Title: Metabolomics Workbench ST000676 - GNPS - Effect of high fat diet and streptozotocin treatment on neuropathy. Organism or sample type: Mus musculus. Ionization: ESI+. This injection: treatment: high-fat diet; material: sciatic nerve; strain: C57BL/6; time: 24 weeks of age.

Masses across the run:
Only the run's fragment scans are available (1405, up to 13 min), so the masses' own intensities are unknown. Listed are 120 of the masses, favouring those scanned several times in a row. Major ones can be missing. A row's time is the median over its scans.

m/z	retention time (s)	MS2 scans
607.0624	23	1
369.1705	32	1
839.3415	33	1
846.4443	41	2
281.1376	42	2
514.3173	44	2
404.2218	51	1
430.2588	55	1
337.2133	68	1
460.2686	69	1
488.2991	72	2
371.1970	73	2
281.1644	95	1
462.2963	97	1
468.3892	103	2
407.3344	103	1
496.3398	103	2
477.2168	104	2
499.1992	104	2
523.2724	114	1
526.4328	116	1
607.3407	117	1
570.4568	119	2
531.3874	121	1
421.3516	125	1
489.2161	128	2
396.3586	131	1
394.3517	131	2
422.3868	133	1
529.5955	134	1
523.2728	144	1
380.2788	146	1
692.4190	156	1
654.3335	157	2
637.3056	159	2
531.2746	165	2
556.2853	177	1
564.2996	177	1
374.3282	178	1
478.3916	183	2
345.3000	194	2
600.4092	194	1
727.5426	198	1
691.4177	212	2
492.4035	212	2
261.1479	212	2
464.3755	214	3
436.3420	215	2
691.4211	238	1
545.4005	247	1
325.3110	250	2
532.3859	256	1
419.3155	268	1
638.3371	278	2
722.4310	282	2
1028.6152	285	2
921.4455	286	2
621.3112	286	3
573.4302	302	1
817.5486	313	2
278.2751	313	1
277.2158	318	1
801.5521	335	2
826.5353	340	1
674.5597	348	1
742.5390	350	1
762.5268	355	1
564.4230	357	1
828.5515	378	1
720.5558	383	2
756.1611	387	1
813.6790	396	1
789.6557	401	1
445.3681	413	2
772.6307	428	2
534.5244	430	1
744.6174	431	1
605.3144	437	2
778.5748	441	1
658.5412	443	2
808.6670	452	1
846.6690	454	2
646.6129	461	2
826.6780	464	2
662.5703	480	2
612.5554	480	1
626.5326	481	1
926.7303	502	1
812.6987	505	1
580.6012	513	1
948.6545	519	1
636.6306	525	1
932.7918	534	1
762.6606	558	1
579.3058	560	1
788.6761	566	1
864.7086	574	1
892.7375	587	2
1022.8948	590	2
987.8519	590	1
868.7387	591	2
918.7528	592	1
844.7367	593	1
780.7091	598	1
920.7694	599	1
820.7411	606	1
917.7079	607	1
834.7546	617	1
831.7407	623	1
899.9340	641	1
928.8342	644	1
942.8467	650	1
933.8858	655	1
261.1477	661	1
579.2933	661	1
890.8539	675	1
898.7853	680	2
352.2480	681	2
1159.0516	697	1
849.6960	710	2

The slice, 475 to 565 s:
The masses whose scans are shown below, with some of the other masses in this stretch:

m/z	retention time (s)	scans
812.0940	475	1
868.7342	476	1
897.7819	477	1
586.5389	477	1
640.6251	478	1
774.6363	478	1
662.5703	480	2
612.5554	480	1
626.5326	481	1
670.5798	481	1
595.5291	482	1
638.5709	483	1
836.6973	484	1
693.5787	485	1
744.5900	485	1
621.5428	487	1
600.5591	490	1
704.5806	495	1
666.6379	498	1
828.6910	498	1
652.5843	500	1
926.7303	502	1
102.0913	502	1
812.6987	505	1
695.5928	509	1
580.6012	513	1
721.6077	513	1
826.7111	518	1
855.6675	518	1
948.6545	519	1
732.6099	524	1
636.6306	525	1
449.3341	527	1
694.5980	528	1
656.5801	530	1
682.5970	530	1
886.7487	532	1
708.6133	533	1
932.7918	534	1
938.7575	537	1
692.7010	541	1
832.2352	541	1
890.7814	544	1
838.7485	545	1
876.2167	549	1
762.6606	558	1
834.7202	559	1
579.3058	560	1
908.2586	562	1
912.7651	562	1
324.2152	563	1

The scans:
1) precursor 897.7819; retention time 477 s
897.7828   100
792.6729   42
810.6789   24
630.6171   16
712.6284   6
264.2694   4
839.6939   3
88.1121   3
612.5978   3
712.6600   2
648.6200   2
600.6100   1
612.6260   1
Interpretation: Ion formula probably C53H105N2O8+.
Peaks: 897.7828 C53H105N2O8+ (precursor); 810.6789 C48H92NO8+; 630.6171 C42H80NO2+; 88.1121 C5H14N+

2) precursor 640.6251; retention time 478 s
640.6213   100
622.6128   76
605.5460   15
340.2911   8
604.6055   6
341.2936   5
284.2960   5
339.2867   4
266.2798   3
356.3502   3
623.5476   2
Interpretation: Tentatively the lipid Cer 40:0;O3 (C40H81NO4, [M+H]+).
Peaks: 640.6213 C40H82NO4+ (precursor); 622.6128 C40H80NO3+; 339.2867 C21H39O3+

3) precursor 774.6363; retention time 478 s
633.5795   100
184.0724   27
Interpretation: Tentatively the lipid PC O-36:1 (C44H88NO7P, [M+H]+). This scan alone may not settle the call.
Peaks: 633.5795 C41H77O4+; 184.0724 C5H15NO4P+

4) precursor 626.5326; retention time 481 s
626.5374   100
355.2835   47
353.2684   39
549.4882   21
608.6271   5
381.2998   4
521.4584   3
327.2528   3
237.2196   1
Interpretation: Ion formula probably C37H72NO6+.
Peaks: 626.5374 C37H72NO6+ (precursor); 549.4882 C35H65O4+; 381.2998 C23H41O4+; 355.2835 C21H39O4+; 353.2684 C21H37O4+; 327.2528 C19H35O4+

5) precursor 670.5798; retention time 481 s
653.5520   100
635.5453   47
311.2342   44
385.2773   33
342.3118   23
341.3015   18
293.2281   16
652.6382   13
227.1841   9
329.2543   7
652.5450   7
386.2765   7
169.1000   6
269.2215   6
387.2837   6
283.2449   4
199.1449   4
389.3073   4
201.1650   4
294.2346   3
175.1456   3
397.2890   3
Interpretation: Losses from the precursor: NH3 to 653.5520. Small ions: 169.1000 C13H13+. No confident formula. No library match.

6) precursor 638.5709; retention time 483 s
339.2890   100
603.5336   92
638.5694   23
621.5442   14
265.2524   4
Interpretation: DG 18:1_18:1, C39H72O5, [M+NH4]+; diacylglycerol by its class-specific fragments.
Peaks: 638.5694 C39H76NO5+ (precursor); 621.5442 C39H73O5+; 603.5336 C39H71O4+; 339.2890 C21H39O3+

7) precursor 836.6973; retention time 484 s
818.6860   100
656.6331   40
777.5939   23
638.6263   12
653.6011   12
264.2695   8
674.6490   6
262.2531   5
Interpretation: Losses from the precursor: H2O to 818.6860, C6H12O6 to 656.6331. No confident formula. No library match.

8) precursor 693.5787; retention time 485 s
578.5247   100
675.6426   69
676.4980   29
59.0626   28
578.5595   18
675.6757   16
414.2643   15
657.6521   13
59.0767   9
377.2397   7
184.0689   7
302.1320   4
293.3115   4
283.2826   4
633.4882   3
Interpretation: Ion formula probably C41H77N2O6+. This ion alone may not settle the call.

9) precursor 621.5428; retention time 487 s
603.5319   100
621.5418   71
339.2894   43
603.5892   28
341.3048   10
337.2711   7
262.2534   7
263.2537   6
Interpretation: Elutes with scan 6, and the two masses fit one molecule, C39H72O5, as [M+NH4]+ there and [M+H]+ here. That would make the ion C39H73O5+.
Peaks: 621.5418 C39H73O5+ (precursor); 603.5319 C39H71O4+; 341.3048 C21H41O3+; 339.2894 C21H39O3+; 337.2711 C21H37O3+

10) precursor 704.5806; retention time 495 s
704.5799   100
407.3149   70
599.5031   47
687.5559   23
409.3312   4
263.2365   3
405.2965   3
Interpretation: Likely formula C43H74O6 ([M+NH4]+, ion C43H78NO6+).
Peaks: 704.5799 C43H78NO6+ (precursor); 687.5559 C43H75O6+; 599.5031 C39H67O4+; 409.3312 C25H45O4+; 407.3149 C25H43O4+; 263.2365 C18H31O+

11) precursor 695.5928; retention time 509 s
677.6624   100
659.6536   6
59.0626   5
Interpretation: Reads as inorganic or metal-containing ion.

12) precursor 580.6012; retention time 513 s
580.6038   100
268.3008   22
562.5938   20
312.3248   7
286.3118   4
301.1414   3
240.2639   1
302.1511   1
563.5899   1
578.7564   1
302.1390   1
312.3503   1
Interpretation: Ion formula probably C38H78NO2+. This scan alone may not settle the call.

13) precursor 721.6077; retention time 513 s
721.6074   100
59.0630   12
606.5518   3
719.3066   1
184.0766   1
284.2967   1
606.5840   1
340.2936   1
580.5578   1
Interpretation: Composition C43H81N2O6+; not identified further. This ion alone may not settle the call.

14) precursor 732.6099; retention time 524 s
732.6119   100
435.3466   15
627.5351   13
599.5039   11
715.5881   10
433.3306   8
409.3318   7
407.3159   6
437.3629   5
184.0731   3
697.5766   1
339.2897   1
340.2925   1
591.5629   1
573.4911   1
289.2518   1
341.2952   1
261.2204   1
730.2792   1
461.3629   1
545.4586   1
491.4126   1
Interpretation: Ion formula probably C45H82NO6+. Likely class: Glycerolipids.
Peaks: 732.6119 C45H82NO6+ (precursor); 715.5881 C45H79O6+; 697.5766 C45H77O5+; 461.3629 C29H49O4+; 437.3629 C27H49O4+; 435.3466 C27H47O4+; 433.3306 C27H45O4+; 409.3318 C25H45O4+; 407.3159 C25H43O4+; 339.2897 C21H39O3+; 289.2518 C20H33O+; 261.2204 C18H29O+

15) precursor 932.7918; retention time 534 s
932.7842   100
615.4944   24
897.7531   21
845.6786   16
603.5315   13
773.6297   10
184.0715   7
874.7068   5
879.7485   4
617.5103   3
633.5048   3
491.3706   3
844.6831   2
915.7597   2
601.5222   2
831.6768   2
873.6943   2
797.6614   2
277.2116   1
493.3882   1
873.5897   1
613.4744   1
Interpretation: Ion formula probably C57H106NO8+. Likely class: Glycerolipids.
Peaks: 932.7842 C57H106NO8+ (precursor); 915.7597 C57H103O8+; 897.7531 C57H101O7+; 879.7485 C53H101NO8+•; 874.7068 C53H96NO8+; 773.6297 C48H85O7+; 633.5048 C39H69O6+; 617.5103 C39H69O5+; 615.4944 C39H67O5+; 603.5315 C39H71O4+; 493.3882 C30H53O5+; 491.3706 C30H51O5+

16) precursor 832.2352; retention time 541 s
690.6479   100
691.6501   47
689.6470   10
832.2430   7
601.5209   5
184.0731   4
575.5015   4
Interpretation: Reads as siloxane background ion. This scan alone may not settle the call.

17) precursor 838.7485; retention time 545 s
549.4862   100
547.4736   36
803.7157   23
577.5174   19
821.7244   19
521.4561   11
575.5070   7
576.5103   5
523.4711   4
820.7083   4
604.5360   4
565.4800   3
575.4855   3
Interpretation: Likely formula C51H96O7 ([M+NH4]+, ion C51H100NO7+). Likely class: Glycerolipids.
Peaks: 821.7244 C51H97O7+; 577.5174 C37H69O4+; 549.4862 C35H65O4+; 521.4561 C33H61O4+

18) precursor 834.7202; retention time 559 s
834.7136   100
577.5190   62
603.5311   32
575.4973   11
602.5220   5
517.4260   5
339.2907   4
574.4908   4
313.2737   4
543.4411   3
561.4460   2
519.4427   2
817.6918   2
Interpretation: Ion formula probably C51H96NO7+.
Peaks: 834.7136 C51H96NO7+ (precursor); 603.5311 C39H71O4+; 577.5190 C37H69O4+; 517.4260 C33H57O4+; 313.2737 C19H37O3+

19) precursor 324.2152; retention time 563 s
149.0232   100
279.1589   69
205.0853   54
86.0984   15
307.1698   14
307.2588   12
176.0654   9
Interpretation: Candidate ion formulas, none certain: C18H30NO4+, score 0.19. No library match.

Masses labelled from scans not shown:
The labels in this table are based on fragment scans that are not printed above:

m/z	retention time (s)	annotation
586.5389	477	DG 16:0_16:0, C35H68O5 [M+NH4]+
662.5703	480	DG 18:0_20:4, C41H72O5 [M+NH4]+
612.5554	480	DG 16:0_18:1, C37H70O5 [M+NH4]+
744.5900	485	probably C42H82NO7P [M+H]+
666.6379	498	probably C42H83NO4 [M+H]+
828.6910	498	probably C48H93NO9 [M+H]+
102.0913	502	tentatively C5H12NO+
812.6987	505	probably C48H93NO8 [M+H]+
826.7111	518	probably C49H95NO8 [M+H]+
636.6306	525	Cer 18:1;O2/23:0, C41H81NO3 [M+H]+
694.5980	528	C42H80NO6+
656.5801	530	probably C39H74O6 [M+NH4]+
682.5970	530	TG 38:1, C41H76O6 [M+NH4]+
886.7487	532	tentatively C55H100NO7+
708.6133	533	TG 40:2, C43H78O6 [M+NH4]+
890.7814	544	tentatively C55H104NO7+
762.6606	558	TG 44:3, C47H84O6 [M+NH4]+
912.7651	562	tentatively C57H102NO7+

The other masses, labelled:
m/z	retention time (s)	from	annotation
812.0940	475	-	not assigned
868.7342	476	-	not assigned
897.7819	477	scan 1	tentatively C53H105N2O8+
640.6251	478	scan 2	tentatively Cer 40:0;O3, C40H81NO4 [M+H]+
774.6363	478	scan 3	tentatively PC O-36:1, C44H88NO7P [M+H]+
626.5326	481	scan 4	tentatively C37H72NO6+
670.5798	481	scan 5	not assigned
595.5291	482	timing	probably [M+H]+ of the molecule that gives 612.5554 (DG 16:0_18:1)
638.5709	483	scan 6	DG 18:1_18:1, C39H72O5 [M+NH4]+
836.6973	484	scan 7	not assigned
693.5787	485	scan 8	tentatively C41H77N2O6+
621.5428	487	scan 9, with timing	probably [M+H]+ of the molecule that gives 638.5709 (DG 18:1_18:1)
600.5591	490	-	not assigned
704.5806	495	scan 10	probably C43H74O6 [M+NH4]+
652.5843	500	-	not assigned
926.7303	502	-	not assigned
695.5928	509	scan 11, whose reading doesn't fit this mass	not assigned
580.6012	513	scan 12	tentatively C38H78NO2+
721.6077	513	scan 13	probably C43H81N2O6+
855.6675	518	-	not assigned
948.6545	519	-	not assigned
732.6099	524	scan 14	tentatively C45H82NO6+
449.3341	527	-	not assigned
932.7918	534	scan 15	tentatively C57H106NO8+
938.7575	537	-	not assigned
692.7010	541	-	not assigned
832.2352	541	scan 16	probably a siloxane background ion
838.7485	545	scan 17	probably C51H96O7 [M+NH4]+
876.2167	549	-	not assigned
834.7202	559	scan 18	tentatively C51H96NO7+
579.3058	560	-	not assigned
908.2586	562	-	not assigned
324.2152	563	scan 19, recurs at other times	not assigned (perhaps background, or a peak's tail)

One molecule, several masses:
- At 480 s, 2 masses probably come from one molecule, DG 16:0_18:1 (C37H70O5): 612.5554 [M+NH4]+ and 595.5291 [M+H]+.
- At 483 s, 2 masses probably come from one molecule, DG 18:1_18:1 (C39H72O5): 638.5709 [M+NH4]+ and 621.5428 [M+H]+.